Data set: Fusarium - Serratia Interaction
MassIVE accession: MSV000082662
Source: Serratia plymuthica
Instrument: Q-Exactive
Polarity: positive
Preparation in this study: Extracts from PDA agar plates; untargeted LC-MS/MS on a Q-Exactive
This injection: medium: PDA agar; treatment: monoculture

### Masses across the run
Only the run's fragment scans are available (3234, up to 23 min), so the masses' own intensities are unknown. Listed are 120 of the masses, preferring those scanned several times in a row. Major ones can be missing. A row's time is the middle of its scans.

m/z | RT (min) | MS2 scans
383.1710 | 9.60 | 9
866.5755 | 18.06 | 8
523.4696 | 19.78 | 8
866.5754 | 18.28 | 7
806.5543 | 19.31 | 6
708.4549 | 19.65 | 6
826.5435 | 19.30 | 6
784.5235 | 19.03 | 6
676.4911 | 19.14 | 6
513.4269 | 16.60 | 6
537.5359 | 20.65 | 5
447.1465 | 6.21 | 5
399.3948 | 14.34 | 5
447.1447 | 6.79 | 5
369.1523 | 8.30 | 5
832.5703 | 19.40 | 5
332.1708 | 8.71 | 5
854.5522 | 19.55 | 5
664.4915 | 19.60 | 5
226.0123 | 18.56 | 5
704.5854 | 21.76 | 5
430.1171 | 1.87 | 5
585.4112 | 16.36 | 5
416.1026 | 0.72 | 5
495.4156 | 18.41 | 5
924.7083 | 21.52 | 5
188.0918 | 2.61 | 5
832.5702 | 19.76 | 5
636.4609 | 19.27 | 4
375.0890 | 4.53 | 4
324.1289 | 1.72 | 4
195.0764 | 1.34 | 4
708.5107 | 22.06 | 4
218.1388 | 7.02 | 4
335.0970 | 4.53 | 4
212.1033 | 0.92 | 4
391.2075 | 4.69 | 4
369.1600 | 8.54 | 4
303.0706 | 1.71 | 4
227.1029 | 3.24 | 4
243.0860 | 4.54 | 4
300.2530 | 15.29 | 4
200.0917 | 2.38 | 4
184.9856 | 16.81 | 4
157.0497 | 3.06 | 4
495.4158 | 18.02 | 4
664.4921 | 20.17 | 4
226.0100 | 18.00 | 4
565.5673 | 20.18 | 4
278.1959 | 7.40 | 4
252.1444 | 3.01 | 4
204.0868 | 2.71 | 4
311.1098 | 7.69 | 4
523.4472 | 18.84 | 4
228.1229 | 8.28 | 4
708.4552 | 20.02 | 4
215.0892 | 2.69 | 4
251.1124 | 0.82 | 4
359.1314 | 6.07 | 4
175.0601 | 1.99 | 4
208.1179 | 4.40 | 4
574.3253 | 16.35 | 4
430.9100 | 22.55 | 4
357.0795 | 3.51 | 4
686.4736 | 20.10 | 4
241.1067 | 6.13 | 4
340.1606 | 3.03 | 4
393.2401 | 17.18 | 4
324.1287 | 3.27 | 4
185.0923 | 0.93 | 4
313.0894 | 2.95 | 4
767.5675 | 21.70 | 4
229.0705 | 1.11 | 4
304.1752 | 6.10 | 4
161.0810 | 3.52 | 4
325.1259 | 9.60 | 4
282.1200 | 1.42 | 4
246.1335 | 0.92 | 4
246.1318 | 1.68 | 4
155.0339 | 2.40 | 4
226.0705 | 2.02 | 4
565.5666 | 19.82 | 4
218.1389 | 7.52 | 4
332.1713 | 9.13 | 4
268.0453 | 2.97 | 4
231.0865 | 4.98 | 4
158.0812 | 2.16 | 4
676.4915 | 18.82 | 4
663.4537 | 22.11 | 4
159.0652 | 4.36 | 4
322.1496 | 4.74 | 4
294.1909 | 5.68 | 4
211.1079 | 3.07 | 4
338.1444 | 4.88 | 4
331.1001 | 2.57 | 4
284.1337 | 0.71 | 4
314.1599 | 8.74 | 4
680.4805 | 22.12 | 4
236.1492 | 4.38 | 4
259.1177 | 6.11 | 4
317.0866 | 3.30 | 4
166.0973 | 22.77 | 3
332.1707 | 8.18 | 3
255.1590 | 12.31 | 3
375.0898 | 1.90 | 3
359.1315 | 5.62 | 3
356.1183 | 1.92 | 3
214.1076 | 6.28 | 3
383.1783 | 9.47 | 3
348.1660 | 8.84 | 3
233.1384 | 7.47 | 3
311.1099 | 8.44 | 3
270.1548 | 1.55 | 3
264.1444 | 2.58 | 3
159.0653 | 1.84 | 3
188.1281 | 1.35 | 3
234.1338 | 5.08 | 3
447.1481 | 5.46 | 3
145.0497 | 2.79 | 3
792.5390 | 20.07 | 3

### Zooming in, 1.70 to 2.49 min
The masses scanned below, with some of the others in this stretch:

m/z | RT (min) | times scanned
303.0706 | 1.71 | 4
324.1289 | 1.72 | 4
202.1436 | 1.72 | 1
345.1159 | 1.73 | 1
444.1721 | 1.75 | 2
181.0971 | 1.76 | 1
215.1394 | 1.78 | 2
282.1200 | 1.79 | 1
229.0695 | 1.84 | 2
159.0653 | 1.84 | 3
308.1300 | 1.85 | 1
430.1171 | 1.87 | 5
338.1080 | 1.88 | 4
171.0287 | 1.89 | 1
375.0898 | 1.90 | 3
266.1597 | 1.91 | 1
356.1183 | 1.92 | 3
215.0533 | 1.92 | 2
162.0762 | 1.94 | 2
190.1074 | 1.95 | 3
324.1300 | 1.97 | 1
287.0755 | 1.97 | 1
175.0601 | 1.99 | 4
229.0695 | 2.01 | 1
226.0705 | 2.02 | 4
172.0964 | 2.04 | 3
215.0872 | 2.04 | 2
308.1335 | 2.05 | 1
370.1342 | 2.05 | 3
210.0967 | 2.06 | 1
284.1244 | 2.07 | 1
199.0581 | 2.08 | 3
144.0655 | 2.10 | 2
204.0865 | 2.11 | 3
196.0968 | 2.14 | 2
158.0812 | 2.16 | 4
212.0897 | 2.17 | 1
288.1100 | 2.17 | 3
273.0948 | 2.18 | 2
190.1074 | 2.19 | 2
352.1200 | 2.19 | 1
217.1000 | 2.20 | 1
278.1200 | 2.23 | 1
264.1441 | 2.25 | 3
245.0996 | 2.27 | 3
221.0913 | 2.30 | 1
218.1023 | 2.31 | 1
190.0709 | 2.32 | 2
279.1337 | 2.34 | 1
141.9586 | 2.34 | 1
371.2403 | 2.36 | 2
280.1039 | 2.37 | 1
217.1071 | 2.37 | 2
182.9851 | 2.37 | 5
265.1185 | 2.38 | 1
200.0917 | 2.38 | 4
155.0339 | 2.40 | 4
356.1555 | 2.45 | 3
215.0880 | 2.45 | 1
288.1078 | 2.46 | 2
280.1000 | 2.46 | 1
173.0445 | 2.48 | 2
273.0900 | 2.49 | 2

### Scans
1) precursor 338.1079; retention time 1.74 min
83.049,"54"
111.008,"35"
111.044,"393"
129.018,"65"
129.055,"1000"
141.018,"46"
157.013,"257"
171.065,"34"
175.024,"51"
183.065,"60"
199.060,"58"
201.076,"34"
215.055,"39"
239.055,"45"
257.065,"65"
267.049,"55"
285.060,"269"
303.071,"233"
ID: The ion is C12H20NO10+.
Peak formulas, by exact mass: m/z 83.049 C5H7O+ | m/z 111.044 C6H7O2+ | m/z 129.018 C5H5O4+ | m/z 129.055 C6H9O3+ | m/z 141.018 C6H5O4+ | m/z 157.013 C6H5O5+ | m/z 175.024 C6H7O6+ | m/z 183.065 C9H11O4+ | m/z 199.060 C9H11O5+ | m/z 239.055 C11H11O6+ | m/z 257.065 C11H13O7+ | m/z 267.049 C12H11O7+ | m/z 285.060 C12H13O8+ loss of 2 H2O + NH3 | m/z 303.071 C12H15O9+ loss of H2O + NH3

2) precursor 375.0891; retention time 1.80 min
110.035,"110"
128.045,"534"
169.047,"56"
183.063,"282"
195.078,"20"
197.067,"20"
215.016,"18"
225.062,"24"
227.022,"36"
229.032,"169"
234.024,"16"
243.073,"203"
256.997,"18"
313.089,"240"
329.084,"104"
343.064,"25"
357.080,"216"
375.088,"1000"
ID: Ion formula probably C13H20NaO11+. Another ion of the same compound would help confirm this.
Peak formulas, by exact mass: m/z 169.047 C6H10NaO4+ | m/z 183.063 C7H12NaO4+ | m/z 229.032 C7H10NaO7+ | m/z 313.089 C12H18NaO8+ loss of CH2O3 | m/z 329.084 C12H18NaO9+ loss of CH2O2 | m/z 343.064 C12H16NaO10+ loss of CH4O | m/z 357.080 C13H18NaO10+ loss of H2O | m/z 375.088 precursor

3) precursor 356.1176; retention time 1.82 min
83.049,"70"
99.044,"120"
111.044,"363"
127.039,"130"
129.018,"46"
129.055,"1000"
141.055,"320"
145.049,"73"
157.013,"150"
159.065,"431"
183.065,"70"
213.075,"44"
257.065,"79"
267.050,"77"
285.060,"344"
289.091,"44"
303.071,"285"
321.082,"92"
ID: C12H22NO11+; most likely C12H18O11 as [M+NH4]+. No structure assigned.
Peak formulas, by exact mass: m/z 83.049 C5H7O+ | m/z 99.044 C5H7O2+ | m/z 111.044 C6H7O2+ | m/z 127.039 C6H7O3+ | m/z 129.018 C5H5O4+ | m/z 129.055 C6H9O3+ | m/z 141.055 C7H9O3+ | m/z 145.049 C6H9O4+ | m/z 157.013 C6H5O5+ | m/z 159.065 C7H11O4+ | m/z 183.065 C9H11O4+ | m/z 213.075 C10H13O5+ | m/z 257.065 C11H13O7+ | m/z 267.050 C12H11O7+ | m/z 285.060 C12H13O8+ | m/z 303.071 C12H15O9+ loss of 2 H2O + NH3 | m/z 321.082 C12H17O10+ loss of H2O + NH3

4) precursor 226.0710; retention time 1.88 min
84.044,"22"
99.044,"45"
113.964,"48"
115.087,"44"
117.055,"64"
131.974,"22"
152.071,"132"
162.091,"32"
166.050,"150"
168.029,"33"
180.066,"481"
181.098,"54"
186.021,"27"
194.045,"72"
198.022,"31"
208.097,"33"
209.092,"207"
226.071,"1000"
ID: The ion is C10H12NO5+.
Peak formulas, by exact mass: m/z 84.044 C4H6NO+ | m/z 99.044 C5H7O2+ | m/z 117.055 C5H9O3+ | m/z 152.071 C8H10NO2+ loss of C2H2O3 | m/z 166.050 C8H8NO3+ loss of C2H4O2 | m/z 168.029 C7H6NO4+ loss of C3H6O | m/z 180.066 C9H10NO3+ loss of CH2O2 | m/z 194.045 C9H8NO4+ loss of CH4O | m/z 226.071 precursor

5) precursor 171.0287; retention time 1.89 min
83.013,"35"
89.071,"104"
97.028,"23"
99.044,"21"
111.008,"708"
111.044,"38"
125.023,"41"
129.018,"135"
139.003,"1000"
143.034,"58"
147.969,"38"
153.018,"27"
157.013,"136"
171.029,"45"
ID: The ion is C7H7O5+.
Peak formulas, by exact mass: m/z 111.008 C5H3O3+ loss of C2H4O2 | m/z 125.023 C6H5O3+ loss of CH2O2 | m/z 129.018 C5H5O4+ loss of C2H2O | m/z 143.034 C6H7O4+ loss of CO | m/z 157.013 C6H5O5+ loss of CH2 | m/z 171.029 precursor

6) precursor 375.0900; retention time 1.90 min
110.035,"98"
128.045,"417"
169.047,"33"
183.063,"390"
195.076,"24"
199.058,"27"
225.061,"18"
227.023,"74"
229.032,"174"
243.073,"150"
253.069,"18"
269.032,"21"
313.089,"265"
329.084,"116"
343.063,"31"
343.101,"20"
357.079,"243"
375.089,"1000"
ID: Ion formula probably C13H20NaO11+. Another ion of the same compound would help confirm this.
Peak formulas, by exact mass: m/z 169.047 C6H10NaO4+ | m/z 183.063 C7H12NaO4+ | m/z 199.058 C7H12NaO5+ | m/z 225.061 C7H13O8+ | m/z 229.032 C7H10NaO7+ | m/z 313.089 C12H18NaO8+ loss of CH2O3 | m/z 329.084 C12H18NaO9+ loss of CH2O2 | m/z 343.063 C12H16NaO10+ loss of CH4O | m/z 357.079 C13H18NaO10+ loss of H2O | m/z 375.089 precursor

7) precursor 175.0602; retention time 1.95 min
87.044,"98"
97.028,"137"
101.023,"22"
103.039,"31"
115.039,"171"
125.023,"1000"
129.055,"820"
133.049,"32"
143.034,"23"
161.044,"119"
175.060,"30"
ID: The ion is C7H11O5+.
Peak formulas, by exact mass: m/z 87.044 C4H7O2+ loss of C3H4O3 | m/z 97.028 C5H5O2+ loss of C2H6O3 | m/z 115.039 C5H7O3+ loss of C2H4O2 | m/z 125.023 C6H5O3+ | m/z 129.055 C6H9O3+ loss of CH2O2 | m/z 161.044 C6H9O5+ loss of CH2 | m/z 175.060 precursor

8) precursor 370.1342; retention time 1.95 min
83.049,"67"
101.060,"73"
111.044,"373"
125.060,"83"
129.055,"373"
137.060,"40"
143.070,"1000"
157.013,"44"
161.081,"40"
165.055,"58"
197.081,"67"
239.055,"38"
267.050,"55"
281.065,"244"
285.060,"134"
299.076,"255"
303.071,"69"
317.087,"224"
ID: C13H24NO11+; most likely C13H20O11 as [M+NH4]+. No structure assigned.
Peak formulas, by exact mass: m/z 83.049 C5H7O+ | m/z 101.060 C5H9O2+ | m/z 111.044 C6H7O2+ | m/z 125.060 C7H9O2+ | m/z 129.055 C6H9O3+ | m/z 143.070 C7H11O3+ | m/z 157.013 C6H5O5+ | m/z 165.055 C9H9O3+ | m/z 197.081 C10H13O4+ | m/z 267.050 C12H11O7+ | m/z 281.065 C13H13O7+ | m/z 285.060 C12H13O8+ | m/z 299.076 C13H15O8+ | m/z 303.071 C12H15O9+ | m/z 317.087 C13H17O9+ loss of 2 H2O + NH3

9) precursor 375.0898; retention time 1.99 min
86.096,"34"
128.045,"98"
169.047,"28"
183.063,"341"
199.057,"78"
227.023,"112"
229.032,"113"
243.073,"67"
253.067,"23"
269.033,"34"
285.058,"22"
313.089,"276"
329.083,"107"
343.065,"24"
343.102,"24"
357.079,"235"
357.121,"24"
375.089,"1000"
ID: Losses from the precursor: H2O to 357.079, CH2O2 to 329.083, C6H10O4 to 229.032, C6H8O6 to 199.057. Small ions: 86.096 C5H12N+. No formula scored well. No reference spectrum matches.

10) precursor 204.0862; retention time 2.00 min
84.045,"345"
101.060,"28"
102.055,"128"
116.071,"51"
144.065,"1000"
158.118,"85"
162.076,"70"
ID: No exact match. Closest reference: N-acetyl-dl-glutamic acid, CC(=O)NC(CCC(=O)O)C(=O)O ([M+H]+ 190.0710), shifted by +14.0157 (+CH2). Formula C8H13NO5, [M+H]+. Probably one more CH2 (methylated form or homolog); the site is not known. The formula is firmer than the structure.
Peak formulas, by exact mass: m/z 84.045 C4H6NO+ | m/z 101.060 C5H9O2+ | m/z 102.055 C4H8NO2+ | m/z 116.071 C5H10NO2+ loss of C3H4O3 | m/z 144.065 C6H10NO3+ loss of C2H4O2 | m/z 162.076 C6H12NO4+ loss of C2H2O

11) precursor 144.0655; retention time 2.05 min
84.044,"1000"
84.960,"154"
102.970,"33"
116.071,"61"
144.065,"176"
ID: The ion is C6H10NO3+. Likely class: Carboxylic acids and derivatives.
Possible structures (probability): Methyl L-pyroglutamate, COC(=O)C1CCC(O)=N1 as [M+H]+, p=0.19 | Glutamic acid gamma methyl ester, COC(=O)CCC(N)C(=O)O as [M+H-H2O]+, p=0.05 | methyl glutamate, COC(=O)C(N)CCC(=O)O as [M+H-H2O]+, p=0.04 | other, p=0.72
Peak formulas, by exact mass: m/z 84.044 C4H6NO+ loss of C2H4O2 | m/z 116.071 C5H10NO2+ loss of CO | m/z 144.065 precursor

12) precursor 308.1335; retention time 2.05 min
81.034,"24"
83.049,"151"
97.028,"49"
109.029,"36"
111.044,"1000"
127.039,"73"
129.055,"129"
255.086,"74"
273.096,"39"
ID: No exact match. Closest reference: 2-Hydroxy-4-(2-hydroxyethyl)phenyl-beta-D-glucopyranoside, OCCc1ccc(OC2OC(CO)C(O)C(O)C2O)c(O)c1 ([M+NH4]+ 334.1496), shifted by -26.0157 (-C2H2). Formula C12H18O8, [M+NH4]+. Treat the relationship as a lead only.
Peak formulas, by exact mass: m/z 111.044 C6H7O2+ | m/z 127.039 C6H7O3+ | m/z 129.055 C6H9O3+ | m/z 255.086 C12H15O6+ loss of 2 H2O + NH3

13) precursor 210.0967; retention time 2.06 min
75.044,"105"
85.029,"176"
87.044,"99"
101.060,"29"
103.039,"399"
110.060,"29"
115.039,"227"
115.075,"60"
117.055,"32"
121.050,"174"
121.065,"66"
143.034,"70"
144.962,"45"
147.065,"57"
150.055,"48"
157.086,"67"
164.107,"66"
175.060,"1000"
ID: Ion formula probably C7H16NO6+.
Peak formulas, by exact mass: m/z 75.044 C3H7O2+ | m/z 85.029 C4H5O2+ | m/z 87.044 C4H7O2+ | m/z 103.039 C4H7O3+ | m/z 115.039 C5H7O3+ | m/z 115.075 C6H11O2+ loss of CH5NO4 | m/z 121.050 C4H9O4+ loss of C3H7NO2 | m/z 143.034 C6H7O4+ | m/z 147.065 C6H11O4+ loss of CH5NO2 | m/z 175.060 C7H11O5+ loss of H2O + NH3

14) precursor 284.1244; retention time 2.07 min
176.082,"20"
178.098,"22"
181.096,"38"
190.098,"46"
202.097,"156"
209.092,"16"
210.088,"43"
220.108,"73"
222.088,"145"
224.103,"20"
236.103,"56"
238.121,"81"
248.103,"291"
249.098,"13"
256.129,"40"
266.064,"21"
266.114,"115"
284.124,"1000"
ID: C12H18N3O5+; most likely C12H17N3O5 as [M+H]+. No structure assigned.
Peak formulas, by exact mass: m/z 176.082 C9H10N3O+ | m/z 178.098 C9H12N3O+ | m/z 181.096 C9H13N2O2+ | m/z 190.098 C10H12N3O+ loss of C2H6O4 | m/z 202.097 C11H12N3O+ | m/z 209.092 C10H13N2O3+ loss of C2H5NO2 | m/z 210.088 C9H12N3O3+ loss of C3H6O2 | m/z 220.108 C11H14N3O2+ loss of CH2O2 + H2O | m/z 222.088 C10H12N3O3+ loss of C2H6O2 | m/z 224.103 C10H14N3O3+ loss of C2H4O2 | m/z 236.103 C11H14N3O3+ loss of CH4O2 | m/z 248.103 C12H14N3O3+ loss of 2 H2O | m/z 256.129 C11H18N3O4+ loss of CO | m/z 266.114 C12H16N3O4+ loss of H2O | m/z 284.124 precursor

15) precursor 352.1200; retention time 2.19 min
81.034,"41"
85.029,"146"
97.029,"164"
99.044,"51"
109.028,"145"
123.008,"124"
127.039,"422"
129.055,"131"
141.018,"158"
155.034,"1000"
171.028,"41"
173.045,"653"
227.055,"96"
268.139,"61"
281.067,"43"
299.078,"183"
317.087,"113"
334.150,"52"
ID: Small ions: 127.039 C6H7O3+, 109.028 C6H5O2+, 99.044 C5H7O2+, 97.029 C5H5O2+, 85.029 C4H5O2+. Formula candidates: C20H18NO5+, score 0.21. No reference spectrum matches.

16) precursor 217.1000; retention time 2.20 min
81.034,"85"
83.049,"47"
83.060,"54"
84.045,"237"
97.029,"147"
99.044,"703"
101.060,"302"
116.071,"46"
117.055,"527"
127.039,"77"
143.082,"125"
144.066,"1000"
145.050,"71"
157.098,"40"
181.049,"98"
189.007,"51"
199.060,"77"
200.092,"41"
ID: Small ions: 143.082 C6H11N2O2+, 97.029 C5H5O2+, 84.045 C4H6NO+, 83.060 C4H7N2+, 81.034 C5H5O+. Commonly read as 84.045 (glutamate or glutamine fragment), though other structures fit. No formula scored well. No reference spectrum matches.

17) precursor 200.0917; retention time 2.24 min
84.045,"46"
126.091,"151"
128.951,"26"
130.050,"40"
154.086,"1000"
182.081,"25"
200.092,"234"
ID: The ion is C9H14NO4+. Likely class: Carboxylic acids and derivatives.
Peak formulas, by exact mass: m/z 84.045 C4H6NO+ | m/z 126.091 C7H12NO+ loss of C2H2O3 | m/z 154.086 C8H12NO2+ loss of CH2O2 | m/z 200.092 precursor

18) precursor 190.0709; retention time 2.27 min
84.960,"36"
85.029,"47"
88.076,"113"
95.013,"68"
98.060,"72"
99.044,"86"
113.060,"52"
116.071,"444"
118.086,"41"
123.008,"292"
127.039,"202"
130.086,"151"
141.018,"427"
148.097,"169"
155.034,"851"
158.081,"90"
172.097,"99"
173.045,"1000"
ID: The ion is C7H12NO5+.
Peak formulas, by exact mass: m/z 85.029 C4H5O2+ | m/z 95.013 C5H3O2+ | m/z 99.044 C5H7O2+ loss of C2H5NO3 | m/z 113.060 C6H9O2+ loss of CH3NO3 | m/z 127.039 C6H7O3+ loss of CH5NO2 | m/z 141.018 C6H5O4+ | m/z 155.034 C7H7O4+ loss of H2O + NH3 | m/z 173.045 C7H9O5+ loss of NH3

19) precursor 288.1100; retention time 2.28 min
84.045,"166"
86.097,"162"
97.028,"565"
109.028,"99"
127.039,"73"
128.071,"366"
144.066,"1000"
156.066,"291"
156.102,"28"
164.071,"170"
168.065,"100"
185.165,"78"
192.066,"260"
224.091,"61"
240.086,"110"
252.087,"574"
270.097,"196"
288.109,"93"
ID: The ion is C12H18NO7+.
Peak formulas, by exact mass: m/z 84.045 C4H6NO+ | m/z 86.097 C5H12N+ | m/z 97.028 C5H5O2+ | m/z 109.028 C6H5O2+ | m/z 127.039 C6H7O3+ | m/z 128.071 C6H10NO2+ | m/z 144.066 C6H10NO3+ | m/z 156.066 C7H10NO3+ | m/z 164.071 C9H10NO2+ | m/z 168.065 C8H10NO3+ | m/z 192.066 C10H10NO3+ | m/z 224.091 C11H14NO4+ loss of CH2O2 + H2O | m/z 240.086 C11H14NO5+ loss of CH4O2 | m/z 252.087 C12H14NO5+ loss of 2 H2O | m/z 270.097 C12H16NO6+ loss of H2O | m/z 288.109 precursor

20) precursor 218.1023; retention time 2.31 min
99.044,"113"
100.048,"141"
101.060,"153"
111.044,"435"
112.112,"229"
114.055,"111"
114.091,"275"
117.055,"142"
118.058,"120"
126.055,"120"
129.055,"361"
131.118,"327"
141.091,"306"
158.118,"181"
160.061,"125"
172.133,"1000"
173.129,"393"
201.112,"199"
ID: Ion formula probably C9H16NO5+.
Peak formulas, by exact mass: m/z 99.044 C5H7O2+ | m/z 101.060 C5H9O2+ | m/z 111.044 C6H7O2+ | m/z 112.112 C7H14N+ | m/z 114.055 C5H8NO2+ | m/z 114.091 C6H12NO+ | m/z 117.055 C5H9O3+ | m/z 126.055 C6H8NO2+ loss of C3H8O3 | m/z 129.055 C6H9O3+ loss of C3H7NO2 | m/z 141.091 C8H13O2+ loss of CH3NO3 | m/z 160.061 C6H10NO4+ loss of C3H6O

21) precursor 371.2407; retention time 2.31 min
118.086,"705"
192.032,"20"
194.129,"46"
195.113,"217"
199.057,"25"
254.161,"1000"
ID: Small ions: 118.086 C5H12NO2+. No formula scored well. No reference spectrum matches.

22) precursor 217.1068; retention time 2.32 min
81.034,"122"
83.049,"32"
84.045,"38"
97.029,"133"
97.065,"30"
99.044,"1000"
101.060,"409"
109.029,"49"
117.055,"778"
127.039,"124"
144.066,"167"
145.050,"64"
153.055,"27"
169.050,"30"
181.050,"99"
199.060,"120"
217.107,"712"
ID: The ion is C10H17O5+.
Peak formulas, by exact mass: m/z 81.034 C5H5O+ | m/z 97.029 C5H5O2+ | m/z 99.044 C5H7O2+ | m/z 101.060 C5H9O2+ | m/z 109.029 C6H5O2+ | m/z 117.055 C5H9O3+ | m/z 127.039 C6H7O3+ loss of C4H10O2 | m/z 145.050 C6H9O4+ loss of C4H8O | m/z 217.107 precursor

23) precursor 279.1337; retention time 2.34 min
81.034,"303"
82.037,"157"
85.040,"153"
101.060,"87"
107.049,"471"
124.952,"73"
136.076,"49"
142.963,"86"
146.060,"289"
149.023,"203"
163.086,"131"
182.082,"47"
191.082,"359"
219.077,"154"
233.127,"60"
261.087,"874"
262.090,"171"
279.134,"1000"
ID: Small ions: 136.076 C8H10NO+, 85.040 C3H5N2O+, 81.034 C5H5O+. No formula scored well. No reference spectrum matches.

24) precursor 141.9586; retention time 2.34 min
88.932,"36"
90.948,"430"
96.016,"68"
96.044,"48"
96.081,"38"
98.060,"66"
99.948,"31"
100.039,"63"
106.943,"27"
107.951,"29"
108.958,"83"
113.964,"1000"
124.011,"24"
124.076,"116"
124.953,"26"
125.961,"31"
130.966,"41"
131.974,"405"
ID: Likely iron adduct ion: FeC3H4NO2+.

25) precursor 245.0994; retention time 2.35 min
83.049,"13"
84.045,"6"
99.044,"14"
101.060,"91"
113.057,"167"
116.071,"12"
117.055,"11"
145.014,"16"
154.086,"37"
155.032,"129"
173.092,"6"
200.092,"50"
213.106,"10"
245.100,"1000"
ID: C9H18NaO6+; most likely C9H18O6 as [M+Na]+. No structure assigned.
Peak formulas, by exact mass: m/z 83.049 C5H7O+ | m/z 99.044 C5H7O2+ | m/z 101.060 C5H9O2+ | m/z 113.057 C4H10NaO2+ | m/z 117.055 C5H9O3+ | m/z 155.032 C5H8NaO4+ loss of C4H10O2 | m/z 245.100 precursor

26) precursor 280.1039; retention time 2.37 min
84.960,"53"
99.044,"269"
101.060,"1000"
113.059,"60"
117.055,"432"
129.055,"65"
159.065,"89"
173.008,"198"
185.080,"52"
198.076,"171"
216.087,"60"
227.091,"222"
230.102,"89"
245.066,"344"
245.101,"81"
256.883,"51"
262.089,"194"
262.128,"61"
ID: Losses from the precursor: H2O + NH3 to 245.066. Small ions: 129.055 C6H9O3+, 117.055 C5H9O3+, 101.060 C5H9O2+. No formula scored well. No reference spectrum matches.

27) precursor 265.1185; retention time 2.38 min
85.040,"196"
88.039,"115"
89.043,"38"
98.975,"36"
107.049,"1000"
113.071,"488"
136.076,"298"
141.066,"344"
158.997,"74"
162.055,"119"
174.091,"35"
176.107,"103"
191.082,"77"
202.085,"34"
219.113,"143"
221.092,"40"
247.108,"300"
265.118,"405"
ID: Tentatively CC(O)C1NC(=O)C(Cc2ccc(O)cc2)NC1=O or a related isomer (C13H16N2O4, [M+H]+). Likely class: Carboxylic acids and derivatives.
Peak formulas, by exact mass: m/z 85.040 C3H5N2O+ | m/z 88.039 C3H6NO2+ | m/z 107.049 C7H7O+ | m/z 113.071 C5H9N2O+ | m/z 136.076 C8H10NO+ | m/z 141.066 C6H9N2O2+ | m/z 162.055 C9H8NO2+ | m/z 176.107 C11H14NO+ loss of C2H3NO3 | m/z 191.082 C10H11N2O2+ loss of C3H6O2 | m/z 219.113 C12H15N2O2+ loss of CH2O2 | m/z 221.092 C11H13N2O3+ loss of C2H4O | m/z 247.108 C13H15N2O3+ loss of H2O | m/z 265.118 precursor

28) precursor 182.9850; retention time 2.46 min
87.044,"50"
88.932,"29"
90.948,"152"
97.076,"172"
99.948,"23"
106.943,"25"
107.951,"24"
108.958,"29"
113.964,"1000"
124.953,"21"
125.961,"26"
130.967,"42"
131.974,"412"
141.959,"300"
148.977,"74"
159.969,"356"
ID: Reads as inorganic or metal-containing ion.

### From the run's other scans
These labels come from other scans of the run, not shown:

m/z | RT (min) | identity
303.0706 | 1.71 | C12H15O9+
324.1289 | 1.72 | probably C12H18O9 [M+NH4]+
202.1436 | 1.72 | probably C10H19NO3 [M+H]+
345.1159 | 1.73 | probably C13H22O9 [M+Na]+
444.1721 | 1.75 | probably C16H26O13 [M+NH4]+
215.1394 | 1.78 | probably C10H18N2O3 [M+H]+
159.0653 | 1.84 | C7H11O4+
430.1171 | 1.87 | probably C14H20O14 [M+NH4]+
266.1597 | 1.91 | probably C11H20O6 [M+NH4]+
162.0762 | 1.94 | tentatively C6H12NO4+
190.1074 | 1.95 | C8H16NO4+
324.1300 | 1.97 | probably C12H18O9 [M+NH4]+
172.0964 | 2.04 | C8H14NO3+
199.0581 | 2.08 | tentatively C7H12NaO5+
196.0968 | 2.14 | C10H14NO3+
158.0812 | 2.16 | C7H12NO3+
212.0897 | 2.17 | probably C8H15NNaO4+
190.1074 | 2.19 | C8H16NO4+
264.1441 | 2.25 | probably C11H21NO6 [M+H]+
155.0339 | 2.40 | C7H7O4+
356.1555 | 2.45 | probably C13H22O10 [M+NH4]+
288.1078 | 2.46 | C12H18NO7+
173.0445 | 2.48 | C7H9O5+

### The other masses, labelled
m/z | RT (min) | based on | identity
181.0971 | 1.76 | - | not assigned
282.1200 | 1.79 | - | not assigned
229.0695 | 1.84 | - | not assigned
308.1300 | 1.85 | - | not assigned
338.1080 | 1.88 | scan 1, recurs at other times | C12H20NO10+ (perhaps background, or a peak's tail)
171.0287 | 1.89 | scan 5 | C7H7O5+
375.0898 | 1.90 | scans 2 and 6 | tentatively C13H20NaO11+
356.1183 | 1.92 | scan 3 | probably C12H18O11 [M+NH4]+
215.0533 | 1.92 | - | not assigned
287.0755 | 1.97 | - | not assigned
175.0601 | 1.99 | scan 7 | C7H11O5+
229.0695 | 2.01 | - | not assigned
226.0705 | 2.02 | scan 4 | C10H12NO5+
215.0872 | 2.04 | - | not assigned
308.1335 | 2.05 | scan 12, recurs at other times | probably C12H18O8 [M+NH4]+ (perhaps background, or a peak's tail)
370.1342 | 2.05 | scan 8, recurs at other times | probably C13H20O11 [M+NH4]+ (perhaps background, or a peak's tail)
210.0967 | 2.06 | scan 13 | tentatively C7H16NO6+
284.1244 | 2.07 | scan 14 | probably C12H17N3O5 [M+H]+
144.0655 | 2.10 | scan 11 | C6H10NO3+
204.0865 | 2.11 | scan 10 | probably C8H13NO5 [M+H]+
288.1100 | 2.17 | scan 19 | C12H18NO7+
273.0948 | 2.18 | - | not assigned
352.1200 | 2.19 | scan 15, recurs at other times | not assigned (perhaps background, or a peak's tail)
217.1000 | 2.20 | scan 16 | not assigned
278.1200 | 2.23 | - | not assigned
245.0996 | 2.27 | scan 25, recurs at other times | probably C9H18O6 [M+Na]+ (perhaps background, or a peak's tail)
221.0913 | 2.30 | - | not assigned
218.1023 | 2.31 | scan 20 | tentatively C9H16NO5+
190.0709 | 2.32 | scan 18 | C7H12NO5+
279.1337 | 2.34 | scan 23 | not assigned
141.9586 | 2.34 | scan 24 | probably an iron adduct ion
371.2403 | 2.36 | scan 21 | not assigned
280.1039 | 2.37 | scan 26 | not assigned
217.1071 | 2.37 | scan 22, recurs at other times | C10H17O5+ (perhaps background, or a peak's tail)
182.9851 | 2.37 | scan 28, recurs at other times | probably an inorganic or metal-containing ion (perhaps background, or a peak's tail)
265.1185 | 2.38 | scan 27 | tentatively CC(O)C1NC(=O)C(Cc2ccc(O)cc2)NC1=O or an isomer, C13H16N2O4 [M+H]+
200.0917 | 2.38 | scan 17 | C9H14NO4+
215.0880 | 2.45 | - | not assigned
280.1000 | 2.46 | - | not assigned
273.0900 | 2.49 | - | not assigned